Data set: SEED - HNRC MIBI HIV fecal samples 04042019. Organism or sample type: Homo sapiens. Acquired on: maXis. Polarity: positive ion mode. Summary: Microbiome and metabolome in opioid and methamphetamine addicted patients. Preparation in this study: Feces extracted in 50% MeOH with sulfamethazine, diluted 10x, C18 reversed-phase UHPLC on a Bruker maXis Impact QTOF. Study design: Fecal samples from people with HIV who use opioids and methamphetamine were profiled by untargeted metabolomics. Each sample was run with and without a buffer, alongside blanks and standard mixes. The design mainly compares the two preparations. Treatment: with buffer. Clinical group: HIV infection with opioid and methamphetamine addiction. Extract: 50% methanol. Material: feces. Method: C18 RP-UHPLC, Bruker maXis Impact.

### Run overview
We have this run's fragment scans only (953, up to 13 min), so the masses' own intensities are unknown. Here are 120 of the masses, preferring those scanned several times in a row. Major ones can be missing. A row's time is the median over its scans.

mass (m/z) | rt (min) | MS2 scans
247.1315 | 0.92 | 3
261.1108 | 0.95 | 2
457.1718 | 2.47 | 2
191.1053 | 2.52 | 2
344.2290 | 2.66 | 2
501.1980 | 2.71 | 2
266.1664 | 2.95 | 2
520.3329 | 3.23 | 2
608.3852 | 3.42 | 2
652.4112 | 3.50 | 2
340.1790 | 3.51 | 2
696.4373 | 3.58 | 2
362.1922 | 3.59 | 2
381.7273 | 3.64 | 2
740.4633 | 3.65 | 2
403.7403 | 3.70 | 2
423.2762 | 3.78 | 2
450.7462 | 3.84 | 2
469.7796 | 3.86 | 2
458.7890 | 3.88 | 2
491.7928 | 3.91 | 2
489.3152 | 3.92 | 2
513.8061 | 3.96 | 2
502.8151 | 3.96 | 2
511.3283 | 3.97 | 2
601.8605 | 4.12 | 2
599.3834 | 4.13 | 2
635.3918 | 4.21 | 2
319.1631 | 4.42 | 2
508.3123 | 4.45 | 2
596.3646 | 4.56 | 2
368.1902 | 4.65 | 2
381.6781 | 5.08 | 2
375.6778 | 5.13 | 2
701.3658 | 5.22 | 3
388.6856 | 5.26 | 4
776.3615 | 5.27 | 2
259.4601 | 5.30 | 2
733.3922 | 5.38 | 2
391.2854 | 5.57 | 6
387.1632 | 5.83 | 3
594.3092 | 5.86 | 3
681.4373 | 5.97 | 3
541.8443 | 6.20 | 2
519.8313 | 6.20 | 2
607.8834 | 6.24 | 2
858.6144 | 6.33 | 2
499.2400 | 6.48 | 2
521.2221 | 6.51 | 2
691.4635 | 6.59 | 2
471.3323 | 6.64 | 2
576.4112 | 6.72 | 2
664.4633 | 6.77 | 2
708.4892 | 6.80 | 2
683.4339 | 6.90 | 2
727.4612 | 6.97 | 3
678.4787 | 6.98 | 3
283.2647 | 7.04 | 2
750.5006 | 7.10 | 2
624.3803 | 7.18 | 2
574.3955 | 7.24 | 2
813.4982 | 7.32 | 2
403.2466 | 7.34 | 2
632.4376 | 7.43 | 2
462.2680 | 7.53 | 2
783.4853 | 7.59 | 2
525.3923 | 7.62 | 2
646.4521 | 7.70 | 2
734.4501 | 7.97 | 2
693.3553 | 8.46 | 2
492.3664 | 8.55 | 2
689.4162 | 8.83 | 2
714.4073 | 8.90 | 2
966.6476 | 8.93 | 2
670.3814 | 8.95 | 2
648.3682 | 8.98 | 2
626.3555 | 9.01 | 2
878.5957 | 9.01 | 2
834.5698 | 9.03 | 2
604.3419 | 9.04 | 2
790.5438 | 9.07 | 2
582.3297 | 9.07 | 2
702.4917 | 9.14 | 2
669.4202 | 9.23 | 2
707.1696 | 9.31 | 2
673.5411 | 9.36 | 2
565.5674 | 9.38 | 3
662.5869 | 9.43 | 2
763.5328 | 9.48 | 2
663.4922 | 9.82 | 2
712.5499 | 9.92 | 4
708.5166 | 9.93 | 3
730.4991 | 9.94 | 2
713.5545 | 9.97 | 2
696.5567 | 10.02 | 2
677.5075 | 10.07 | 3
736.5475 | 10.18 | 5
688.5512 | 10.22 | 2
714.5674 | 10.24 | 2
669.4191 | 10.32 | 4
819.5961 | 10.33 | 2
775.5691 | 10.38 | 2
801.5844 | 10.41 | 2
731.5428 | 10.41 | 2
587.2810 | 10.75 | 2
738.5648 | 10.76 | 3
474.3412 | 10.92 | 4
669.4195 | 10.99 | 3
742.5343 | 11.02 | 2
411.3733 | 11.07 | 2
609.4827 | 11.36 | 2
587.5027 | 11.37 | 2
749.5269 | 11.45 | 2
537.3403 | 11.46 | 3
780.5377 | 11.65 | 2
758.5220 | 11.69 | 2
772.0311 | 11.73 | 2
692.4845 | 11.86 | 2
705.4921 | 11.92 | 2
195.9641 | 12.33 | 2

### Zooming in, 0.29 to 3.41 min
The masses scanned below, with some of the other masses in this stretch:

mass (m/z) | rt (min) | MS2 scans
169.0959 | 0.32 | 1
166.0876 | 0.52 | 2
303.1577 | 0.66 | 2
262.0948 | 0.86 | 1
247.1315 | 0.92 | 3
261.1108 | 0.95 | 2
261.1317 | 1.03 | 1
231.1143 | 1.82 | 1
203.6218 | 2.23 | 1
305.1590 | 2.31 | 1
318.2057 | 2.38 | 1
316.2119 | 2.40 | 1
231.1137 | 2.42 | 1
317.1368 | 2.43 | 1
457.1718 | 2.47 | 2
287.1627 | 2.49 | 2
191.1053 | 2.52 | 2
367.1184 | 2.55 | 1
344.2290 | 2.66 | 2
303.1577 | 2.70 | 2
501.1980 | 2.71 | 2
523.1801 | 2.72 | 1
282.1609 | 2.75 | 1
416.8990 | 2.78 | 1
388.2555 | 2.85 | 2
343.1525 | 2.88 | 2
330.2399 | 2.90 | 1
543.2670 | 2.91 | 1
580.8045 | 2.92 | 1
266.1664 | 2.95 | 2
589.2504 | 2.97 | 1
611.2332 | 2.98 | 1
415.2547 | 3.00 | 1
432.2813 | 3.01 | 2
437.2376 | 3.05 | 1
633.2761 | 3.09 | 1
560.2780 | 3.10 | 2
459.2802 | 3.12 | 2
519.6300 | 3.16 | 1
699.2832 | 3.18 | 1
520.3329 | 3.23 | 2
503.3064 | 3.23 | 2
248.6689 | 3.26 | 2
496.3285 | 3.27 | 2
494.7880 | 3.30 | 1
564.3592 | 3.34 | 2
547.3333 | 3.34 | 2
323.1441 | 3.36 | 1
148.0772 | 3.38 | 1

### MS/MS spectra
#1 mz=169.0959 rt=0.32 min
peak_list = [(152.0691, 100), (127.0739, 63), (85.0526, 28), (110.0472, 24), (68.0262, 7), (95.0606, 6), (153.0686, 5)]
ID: Tentatively 2-(4,6-diamino-1,3,5-triazin-2-yl)guanidine, NC(N)=Nc1nc(N)nc(N)n1 (C4H8N8, [M+H]+). Estimated probability 0.67.
Structure candidates for C4H8N8 [M+H]+, most likely first:
67% 2-(4,6-diamino-1,3,5-triazin-2-yl)guanidine, NC(N)=Nc1nc(N)nc(N)n1
33% not listed

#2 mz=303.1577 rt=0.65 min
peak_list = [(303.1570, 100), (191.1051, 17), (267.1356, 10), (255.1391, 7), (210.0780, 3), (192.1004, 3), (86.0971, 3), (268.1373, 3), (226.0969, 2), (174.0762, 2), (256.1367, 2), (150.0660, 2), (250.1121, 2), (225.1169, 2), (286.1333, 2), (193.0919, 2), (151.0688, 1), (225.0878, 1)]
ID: Tentatively Nc1nc(NC2CC2)c2ncn(C=C3CC3(CO)CO)c2n1 (C14H18N6O2, [M+H]+). A better scan would help confirm this. Estimated probability 0.52.
Structure candidates for C14H18N6O2 [M+H]+, most likely first:
52% Nc1nc(NC2CC2)c2ncn(C=C3CC3(CO)CO)c2n1
4% Nc1nc(NC2CC2)c2ncn(C3C=CC(CO)C3O)c2n1
44% not listed
Assigned peaks:
m/z 86.0971 C5H12N+
m/z 191.1051 C8H11N6+
m/z 210.0780 C11H8N5+
m/z 226.0969 C11H10N6+•
m/z 250.1121 C14H12N5+
m/z 286.1333 C14H16N5O2+
m/z 303.1570 precursor

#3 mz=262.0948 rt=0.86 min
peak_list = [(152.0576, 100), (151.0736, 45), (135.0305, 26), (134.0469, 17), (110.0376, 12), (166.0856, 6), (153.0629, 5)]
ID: Likely formula C11H11N5O3 ([M+H]+, ion C11H12N5O3+). Estimated probability 0.74.
Assigned peaks:
m/z 110.0376 C6H6O2+•
m/z 134.0469 C5H4N5+
m/z 135.0305 C5H3N4O+
m/z 152.0576 C5H6N5O+

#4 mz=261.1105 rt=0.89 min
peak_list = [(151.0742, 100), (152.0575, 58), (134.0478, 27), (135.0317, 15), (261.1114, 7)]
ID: Likely formula C11H12N6O2 ([M+H]+, ion C11H13N6O2+). Estimated probability 0.78.
Structure candidates for C11H12N6O2 [M+H]+, most likely first:
19% Nc1nc(N)c2ncn(C3C=CC(C(=O)O)C3)c2n1 (in silico)
81% not listed
Assigned peaks:
m/z 134.0478 C5H4N5+
m/z 135.0317 C5H3N4O+
m/z 152.0575 C5H6N5O+
m/z 261.1114 precursor

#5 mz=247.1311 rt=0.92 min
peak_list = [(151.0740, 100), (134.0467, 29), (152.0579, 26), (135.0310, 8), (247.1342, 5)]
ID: Tentatively Nc1nc(N)c2ncn(C3C=CC(CO)C3)c2n1 (C11H14N6O, [M+H]+). Estimated probability 0.61.
Structure candidates for C11H14N6O [M+H]+, most likely first:
61% Nc1nc(N)c2ncn(C3C=CC(CO)C3)c2n1
5% C=C1C(CO)C1Cn1cnc2c(N)nc(N)nc21
3% cyclopent-2-en-1-yl-(2,6-diaminopurin-9-yl)methanol, Nc1nc(N)c2ncn(C(O)C3C=CCC3)c2n1
31% not listed
Assigned peaks:
m/z 134.0467 C5H4N5+
m/z 135.0310 C5H3N4O+
m/z 152.0579 C5H6N5O+
m/z 247.1342 precursor

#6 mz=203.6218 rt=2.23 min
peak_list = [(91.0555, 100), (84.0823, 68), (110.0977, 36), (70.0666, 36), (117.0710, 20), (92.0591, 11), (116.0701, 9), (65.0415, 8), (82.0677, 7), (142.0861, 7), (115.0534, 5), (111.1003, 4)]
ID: No confident match or formula.

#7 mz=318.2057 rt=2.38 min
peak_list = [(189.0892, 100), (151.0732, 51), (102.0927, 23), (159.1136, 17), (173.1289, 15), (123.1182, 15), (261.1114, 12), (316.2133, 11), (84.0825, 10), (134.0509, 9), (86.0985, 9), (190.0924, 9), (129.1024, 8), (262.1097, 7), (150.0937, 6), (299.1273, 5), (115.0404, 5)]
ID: Small ions: 123.1182 C9H15+, 102.0927 C5H12NO+.

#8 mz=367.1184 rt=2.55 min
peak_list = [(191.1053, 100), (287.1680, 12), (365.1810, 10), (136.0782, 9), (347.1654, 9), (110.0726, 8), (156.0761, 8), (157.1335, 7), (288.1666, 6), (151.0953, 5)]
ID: Likely formula C14H18N6O4S ([M+H]+, ion C14H19N6O4S+). Estimated probability 0.80.
Structure candidates for C14H18N6O4S [M+H]+, most likely first:
20% Nc1nc(NC2CC2)c2ncn(C3C=CC(COS(=O)(=O)O)C3)c2n1 (in silico)
80% not listed
Assigned peaks:
m/z 110.0726 C5H8N3+
m/z 191.1053 C8H11N6+

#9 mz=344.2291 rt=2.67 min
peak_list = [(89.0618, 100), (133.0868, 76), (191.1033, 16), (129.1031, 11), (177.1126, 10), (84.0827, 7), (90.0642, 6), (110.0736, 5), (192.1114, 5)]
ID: Tentative composition C14H34NO8+. This ion alone may not settle the call. Some main peaks are unassigned, so the spectrum may be mixed.

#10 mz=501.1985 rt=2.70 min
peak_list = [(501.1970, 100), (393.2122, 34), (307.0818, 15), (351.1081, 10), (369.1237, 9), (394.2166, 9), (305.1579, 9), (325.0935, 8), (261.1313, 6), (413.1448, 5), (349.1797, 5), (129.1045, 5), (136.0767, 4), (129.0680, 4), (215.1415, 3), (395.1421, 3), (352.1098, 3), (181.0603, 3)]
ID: No confident match or formula.

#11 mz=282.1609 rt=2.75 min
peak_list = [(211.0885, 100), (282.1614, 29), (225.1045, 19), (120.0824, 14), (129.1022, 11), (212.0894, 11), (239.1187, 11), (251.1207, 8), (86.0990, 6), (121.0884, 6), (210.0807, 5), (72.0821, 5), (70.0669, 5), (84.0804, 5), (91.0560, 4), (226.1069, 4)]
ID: Tentatively 8-Hydroxy Mirtazapine, CN1CCN2c3ncc(O)cc3Cc3ccccc3C2C1 (C17H19N3O, [M+H]+). Estimated probability 0.69. Class: Tetrahydroisoquinolines.
Structure candidates for C17H19N3O [M+H]+, most likely first:
69% 8-Hydroxy Mirtazapine, CN1CCN2c3ncc(O)cc3Cc3ccccc3C2C1
31% not listed
Assigned peaks:
m/z 72.0821 C4H10N+
m/z 120.0824 C8H10N+
m/z 211.0885 C13H11N2O+
m/z 225.1045 C14H13N2O+
m/z 239.1187 C15H15N2O+
m/z 251.1207 C16H15N2O+
m/z 282.1614 precursor

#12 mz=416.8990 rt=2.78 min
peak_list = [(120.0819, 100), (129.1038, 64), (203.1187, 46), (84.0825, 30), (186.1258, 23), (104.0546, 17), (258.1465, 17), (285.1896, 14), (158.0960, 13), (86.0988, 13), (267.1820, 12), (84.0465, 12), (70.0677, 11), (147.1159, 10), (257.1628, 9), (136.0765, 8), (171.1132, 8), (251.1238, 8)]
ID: Small ions: 129.1038 C6H13N2O+, 120.0819 C8H10N+. Often a marker: 120.0819 (phenylalanine immonium); isomers are possible.

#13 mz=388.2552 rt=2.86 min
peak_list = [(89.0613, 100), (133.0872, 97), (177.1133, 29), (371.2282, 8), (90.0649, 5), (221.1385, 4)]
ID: [M+NH4]+ of C16H34O9, probably Octaethylene glycol, OCCOCCOCCOCCOCCOCCOCCOCCO. Estimated probability 0.89. Class: Organooxygen compounds.
Structure candidates for C16H34O9 [M+NH4]+, most likely first:
89% Octaethylene glycol, OCCOCCOCCOCCOCCOCCOCCOCCO
11% not listed
Assigned peaks:
m/z 89.0613 C4H9O2+
m/z 133.0872 C6H13O3+
m/z 177.1133 C8H17O4+

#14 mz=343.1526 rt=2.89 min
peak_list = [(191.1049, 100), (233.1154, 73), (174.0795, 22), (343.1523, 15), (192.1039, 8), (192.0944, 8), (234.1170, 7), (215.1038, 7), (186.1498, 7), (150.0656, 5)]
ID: Likely formula C16H18N6O3 ([M+H]+, ion C16H19N6O3+). Estimated probability 0.82.
Structure candidates for C16H18N6O3 [M+H]+, most likely first:
18% CC(=O)Nc1nc(NC2CC2)c2ncn(C3C=CC(C(=O)O)C3)c2n1 (in silico)
82% not listed
Assigned peaks:
m/z 174.0795 C8H8N5+
m/z 191.1049 C8H11N6+
m/z 192.1039 C11H14NO2+
m/z 233.1154 C10H13N6O+
m/z 343.1523 precursor

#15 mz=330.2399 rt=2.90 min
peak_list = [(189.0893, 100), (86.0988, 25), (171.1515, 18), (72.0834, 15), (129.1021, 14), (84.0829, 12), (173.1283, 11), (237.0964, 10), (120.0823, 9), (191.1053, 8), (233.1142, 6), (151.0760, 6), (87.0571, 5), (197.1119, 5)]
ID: Tentative composition C16H32N3O4+. A better scan would help confirm this. Estimated probability 0.78.
Structure candidates for C16H31N3O4 [M+H]+, most likely first:
11% Val-Val-Ile, CCC(C)C(NC(=O)C(NC(=O)C(N)C(C)C)C(C)C)C(=O)O
5% Val-Ile-Val, CCC(C)C(NC(=O)C(N)C(C)C)C(=O)NC(C(=O)O)C(C)C
3% Val-Val-Leu, CC(C)CC(NC(=O)C(NC(=O)C(N)C(C)C)C(C)C)C(=O)O
81% not listed
Assigned peaks:
m/z 120.0823 C8H10N+
m/z 151.0760 C9H11O2+
m/z 171.1515 C9H19N2O+
m/z 189.0893 C7H13N2O4+

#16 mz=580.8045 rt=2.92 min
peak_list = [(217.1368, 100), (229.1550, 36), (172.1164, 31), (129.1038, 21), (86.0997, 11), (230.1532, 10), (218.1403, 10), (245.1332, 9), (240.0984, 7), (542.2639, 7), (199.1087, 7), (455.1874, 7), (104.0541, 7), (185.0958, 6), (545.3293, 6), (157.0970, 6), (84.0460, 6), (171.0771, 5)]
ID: Small ions: 171.0771 C7H11N2O3+, 129.1038 C6H13N2O+.

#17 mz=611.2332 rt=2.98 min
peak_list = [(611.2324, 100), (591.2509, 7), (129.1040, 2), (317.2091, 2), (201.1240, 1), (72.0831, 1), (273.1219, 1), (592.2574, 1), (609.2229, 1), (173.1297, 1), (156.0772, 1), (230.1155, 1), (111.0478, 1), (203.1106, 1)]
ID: Small ions: 156.0772 C6H10N3O2+, 129.1040 C6H13N2O+.

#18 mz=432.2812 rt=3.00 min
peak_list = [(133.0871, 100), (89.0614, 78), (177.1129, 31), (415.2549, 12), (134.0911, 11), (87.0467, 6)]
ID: Tentatively Nonaethylene glycol, OCCOCCOCCOCCOCCOCCOCCOCCOCCO (C18H38O10, [M+NH4]+). This ion alone may not settle the call. Estimated probability 0.57.
Assigned peaks:
m/z 89.0614 C4H9O2+
m/z 133.0871 C6H13O3+
m/z 177.1129 C8H17O4+
m/z 415.2549 C18H39O10+

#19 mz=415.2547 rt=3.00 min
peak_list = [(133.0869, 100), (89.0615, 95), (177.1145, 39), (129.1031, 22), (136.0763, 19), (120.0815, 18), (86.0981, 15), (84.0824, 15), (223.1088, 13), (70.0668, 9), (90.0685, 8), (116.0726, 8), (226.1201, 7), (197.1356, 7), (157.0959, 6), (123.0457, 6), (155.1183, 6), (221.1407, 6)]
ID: Elutes with scan 18, and the two masses fit one molecule, C18H38O10, as [M+NH4]+ there and [M+H]+ here. Without that clue: Small ions: 123.0457 C7H7O2+, 120.0815 C8H10N+. Often a marker: 120.0815 (phenylalanine immonium); isomers are possible.

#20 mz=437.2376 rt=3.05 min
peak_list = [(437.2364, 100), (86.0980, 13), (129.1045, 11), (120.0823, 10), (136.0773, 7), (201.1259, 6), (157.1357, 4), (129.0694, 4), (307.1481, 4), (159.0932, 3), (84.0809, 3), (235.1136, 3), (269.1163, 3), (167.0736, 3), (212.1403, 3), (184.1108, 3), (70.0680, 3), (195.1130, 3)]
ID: Comes out with scan 18, and together they fit one molecule, C18H38O10, as [M+NH4]+ there and [M+Na]+ here. Going by this scan only: Small ions: 159.0932 C10H11N2+, 136.0773 C8H10NO+, 120.0823 C8H10N+, 84.0809 C5H10N+. Often a marker: 159.0932 (tryptophan immonium), 136.0773 (tyrosine immonium), 120.0823 (phenylalanine immonium); isomers are possible.

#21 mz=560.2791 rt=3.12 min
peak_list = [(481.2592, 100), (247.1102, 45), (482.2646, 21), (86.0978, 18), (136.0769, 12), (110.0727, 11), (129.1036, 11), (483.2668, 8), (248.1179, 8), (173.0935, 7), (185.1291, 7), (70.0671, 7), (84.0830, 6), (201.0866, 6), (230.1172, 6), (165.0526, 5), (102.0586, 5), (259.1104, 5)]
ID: Likely formula C24H41N5O8S ([M+H]+, ion C24H42N5O8S+). A better scan would help confirm this. Estimated probability 0.73.
Structure candidates for C24H41N5O8S [M+H]+, most likely first:
13% CCC(C)C(NC(=O)C(C)NC(=O)C(N)CCC(=O)O)C(=O)N1CCCC1C(=O)NC(CCSC)C(=O)O
3% CSCCC(NC(=O)C1CCCN1C(=O)C(CC(C)C)NC(=O)C(CCC(=O)O)NC(=O)C(C)N)C(=O)O (in silico)
84% not listed
Assigned peaks:
m/z 86.0978 C5H12N+
m/z 110.0727 C5H8N3+
m/z 129.1036 C6H13N2O+
m/z 136.0769 C8H10NO+
m/z 165.0526 C4H9N2O5+
m/z 173.0935 C7H13N2O3+
m/z 185.1291 C9H17N2O2+
m/z 247.1102 C13H15N2O3+

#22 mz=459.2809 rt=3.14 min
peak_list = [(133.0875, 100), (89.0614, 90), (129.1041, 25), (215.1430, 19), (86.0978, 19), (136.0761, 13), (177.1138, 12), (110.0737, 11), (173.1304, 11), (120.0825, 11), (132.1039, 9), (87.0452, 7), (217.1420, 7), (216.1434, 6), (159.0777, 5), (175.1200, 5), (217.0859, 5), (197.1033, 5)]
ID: Small ions: 159.0777 C6H11N2O3+, 133.0875 C6H13O3+, 129.1041 C6H13N2O+, 120.0825 C8H10N+, 87.0452 C4H7O2+, 86.0978 C5H12N+. Often a marker: 133.0875 (polyethylene glycol unit), 86.0978 (leucine or isoleucine immonium); isomers are possible.

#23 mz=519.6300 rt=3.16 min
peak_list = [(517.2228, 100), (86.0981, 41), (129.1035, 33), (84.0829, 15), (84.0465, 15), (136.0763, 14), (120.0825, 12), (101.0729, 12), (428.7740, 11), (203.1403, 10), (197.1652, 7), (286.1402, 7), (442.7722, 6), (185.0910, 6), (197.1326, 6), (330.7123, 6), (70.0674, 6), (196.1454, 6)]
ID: Small ions: 129.1035 C6H13N2O+, 120.0825 C8H10N+.

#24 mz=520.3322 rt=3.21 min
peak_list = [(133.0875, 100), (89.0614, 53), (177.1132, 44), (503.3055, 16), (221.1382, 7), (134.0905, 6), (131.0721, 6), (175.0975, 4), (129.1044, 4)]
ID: [M+NH4]+ of C22H46O12, probably undecaethylene glycol, OCCOCCOCCOCCOCCOCCOCCOCCOCCOCCOCCO. A better scan would help confirm this. Estimated probability 0.74.
Structure candidates for C22H46O12 [M+NH4]+, most likely first:
74% undecaethylene glycol, OCCOCCOCCOCCOCCOCCOCCOCCOCCOCCOCCO
6% CCOC(O)COCCOCCOCCOCCOCCOCCOCCOCCOCCO
20% not listed
Assigned peaks:
m/z 89.0614 C4H9O2+
m/z 131.0721 C6H11O3+
m/z 133.0875 C6H13O3+
m/z 175.0975 C8H15O4+
m/z 177.1132 C8H17O4+

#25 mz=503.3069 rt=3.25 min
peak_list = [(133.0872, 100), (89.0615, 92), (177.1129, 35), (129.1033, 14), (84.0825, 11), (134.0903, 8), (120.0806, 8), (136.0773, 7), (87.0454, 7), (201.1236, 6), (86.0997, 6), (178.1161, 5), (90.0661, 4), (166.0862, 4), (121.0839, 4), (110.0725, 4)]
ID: Elutes with scan 24, and together they fit one molecule, C22H46O12, as [M+NH4]+ there and [M+H]+ here. Going by this scan only: Small ions: 136.0773 C8H10NO+, 133.0872 C6H13O3+, 129.1033 C6H13N2O+, 87.0454 C4H7O2+. Often a marker: 133.0872 (polyethylene glycol unit); isomers are possible.

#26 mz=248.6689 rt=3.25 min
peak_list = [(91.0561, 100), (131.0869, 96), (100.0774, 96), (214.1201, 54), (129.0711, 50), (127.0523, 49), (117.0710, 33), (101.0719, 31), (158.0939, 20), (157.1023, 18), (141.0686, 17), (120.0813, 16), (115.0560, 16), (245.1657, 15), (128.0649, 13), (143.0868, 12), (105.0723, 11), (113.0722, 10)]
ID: Not annotated.

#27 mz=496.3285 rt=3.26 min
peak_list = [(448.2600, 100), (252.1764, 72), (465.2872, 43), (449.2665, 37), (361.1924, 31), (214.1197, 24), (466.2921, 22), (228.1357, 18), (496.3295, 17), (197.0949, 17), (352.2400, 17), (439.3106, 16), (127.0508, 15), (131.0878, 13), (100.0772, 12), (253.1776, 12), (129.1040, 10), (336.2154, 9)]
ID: Precursor loses CH5N to 465.2872. Small ions: 129.1040 C6H13N2O+, 127.0508 C5H7N2O2+, 100.0772 C5H10NO+.

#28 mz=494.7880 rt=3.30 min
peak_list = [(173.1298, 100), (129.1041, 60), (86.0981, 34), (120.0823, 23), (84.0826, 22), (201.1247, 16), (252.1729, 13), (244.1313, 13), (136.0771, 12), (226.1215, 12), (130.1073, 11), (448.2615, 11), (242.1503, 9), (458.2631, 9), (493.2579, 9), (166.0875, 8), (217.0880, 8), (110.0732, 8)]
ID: Small ions: 136.0771 C8H10NO+, 129.1041 C6H13N2O+, 120.0823 C8H10N+. Often a marker: 120.0823 (phenylalanine immonium); isomers are possible.

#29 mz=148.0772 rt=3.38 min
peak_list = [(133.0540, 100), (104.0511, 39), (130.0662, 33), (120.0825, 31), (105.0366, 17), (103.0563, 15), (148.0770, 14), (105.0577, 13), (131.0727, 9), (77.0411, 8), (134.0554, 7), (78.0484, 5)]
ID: Tentatively 3-methyl-2-oxindole, CC1C(O)=Nc2ccccc21 (C9H9NO, [M+H]+). Estimated probability 0.64. Class: Indoles and derivatives.
Structure candidates for C9H9NO [M+H]+, most likely first:
64% 3-methyl-2-oxindole, CC1C(O)=Nc2ccccc21
6% 2-methyl-1H-indol-3-ol, Cc1[nH]c2ccccc2c1O
30% not listed
Assigned peaks:
m/z 104.0511 C7H6N+
m/z 105.0577 C7H7N+•
m/z 120.0825 C8H10N+
m/z 130.0662 C9H8N+
m/z 133.0540 C8H7NO+•
m/z 148.0770 precursor

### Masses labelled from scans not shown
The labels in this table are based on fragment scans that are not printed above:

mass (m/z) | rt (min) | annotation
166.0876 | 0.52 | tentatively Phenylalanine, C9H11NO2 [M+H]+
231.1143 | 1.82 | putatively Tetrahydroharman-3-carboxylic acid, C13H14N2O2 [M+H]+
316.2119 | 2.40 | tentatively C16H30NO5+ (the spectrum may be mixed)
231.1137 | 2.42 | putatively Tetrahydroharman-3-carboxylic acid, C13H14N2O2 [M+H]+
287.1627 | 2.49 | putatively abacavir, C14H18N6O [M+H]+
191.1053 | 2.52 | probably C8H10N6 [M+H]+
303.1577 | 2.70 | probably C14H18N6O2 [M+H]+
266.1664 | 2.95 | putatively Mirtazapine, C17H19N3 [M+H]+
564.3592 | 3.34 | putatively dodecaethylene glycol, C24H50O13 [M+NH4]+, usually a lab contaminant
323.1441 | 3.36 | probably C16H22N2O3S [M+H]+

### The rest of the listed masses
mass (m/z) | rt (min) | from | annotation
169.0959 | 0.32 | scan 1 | tentatively 2-(4,6-diamino-1,3,5-triazin-2-yl)guanidine, C4H8N8 [M+H]+
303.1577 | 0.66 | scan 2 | tentatively Nc1nc(NC2CC2)c2ncn(C=C3CC3(CO)CO)c2n1, C14H18N6O2 [M+H]+
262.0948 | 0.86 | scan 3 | probably C11H11N5O3 [M+H]+
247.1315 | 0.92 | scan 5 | tentatively Nc1nc(N)c2ncn(C3C=CC(CO)C3)c2n1, C11H14N6O [M+H]+
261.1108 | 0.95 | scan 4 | probably C11H12N6O2 [M+H]+
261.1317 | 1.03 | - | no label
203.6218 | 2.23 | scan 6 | no label
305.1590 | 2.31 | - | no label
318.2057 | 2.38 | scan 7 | no label
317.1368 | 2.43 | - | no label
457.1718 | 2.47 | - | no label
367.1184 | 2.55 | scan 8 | probably C14H18N6O4S [M+H]+
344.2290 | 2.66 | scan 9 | tentatively C14H34NO8+ (the spectrum may be mixed)
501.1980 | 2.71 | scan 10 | no label
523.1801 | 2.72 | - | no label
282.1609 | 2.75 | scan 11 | tentatively 8-Hydroxy Mirtazapine, C17H19N3O [M+H]+
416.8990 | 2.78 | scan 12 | no label
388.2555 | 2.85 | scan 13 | likely Octaethylene glycol, C16H34O9 [M+NH4]+, usually a lab contaminant
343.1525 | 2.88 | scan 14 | probably C16H18N6O3 [M+H]+
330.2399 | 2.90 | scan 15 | tentatively C16H32N3O4+
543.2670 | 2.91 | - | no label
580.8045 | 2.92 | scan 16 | no label
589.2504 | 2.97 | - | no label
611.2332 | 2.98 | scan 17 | no label
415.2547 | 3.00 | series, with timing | probably [M+H]+ of the molecule that gives 432.2813 (tentatively Nonaethylene glycol), usually a lab contaminant
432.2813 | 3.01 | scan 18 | tentatively Nonaethylene glycol, C18H38O10 [M+NH4]+, usually a lab contaminant
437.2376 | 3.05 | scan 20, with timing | probably [M+Na]+ of the molecule that gives 432.2813 (tentatively Nonaethylene glycol), usually a lab contaminant
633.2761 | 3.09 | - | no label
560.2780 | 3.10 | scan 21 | probably C24H41N5O8S [M+H]+
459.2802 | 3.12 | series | likely an ethoxylated polymer, in a series 44.026 Da apart in neutral mass
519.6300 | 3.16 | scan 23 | no label
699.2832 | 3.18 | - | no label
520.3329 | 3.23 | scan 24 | likely undecaethylene glycol, C22H46O12 [M+NH4]+, usually a lab contaminant
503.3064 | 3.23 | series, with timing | probably [M+H]+ of the molecule that gives 520.3329 (likely undecaethylene glycol), usually a lab contaminant
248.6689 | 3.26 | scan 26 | no label
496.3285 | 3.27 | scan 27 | no label
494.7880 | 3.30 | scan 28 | no label
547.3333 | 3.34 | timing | probably [M+H]+ of the molecule that gives 564.3592 (putatively dodecaethylene glycol), usually a lab contaminant
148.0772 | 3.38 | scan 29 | tentatively 3-methyl-2-oxindole, C9H9NO [M+H]+

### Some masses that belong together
- At 3.01 min, 3 masses probably come from one molecule, tentatively Nonaethylene glycol (C18H38O10), usually a lab contaminant: 432.2813 [M+NH4]+, 415.2547 [M+H]+ and 437.2376 [M+Na]+.
- At 3.23 min, 2 masses probably come from one molecule, likely undecaethylene glycol (C22H46O12), usually a lab contaminant: 520.3329 [M+NH4]+ and 503.3064 [M+H]+.
- At 3.34 min, 2 masses probably come from one molecule, putatively dodecaethylene glycol (C24H50O13), usually a lab contaminant: 564.3592 [M+NH4]+ and 547.3333 [M+H]+.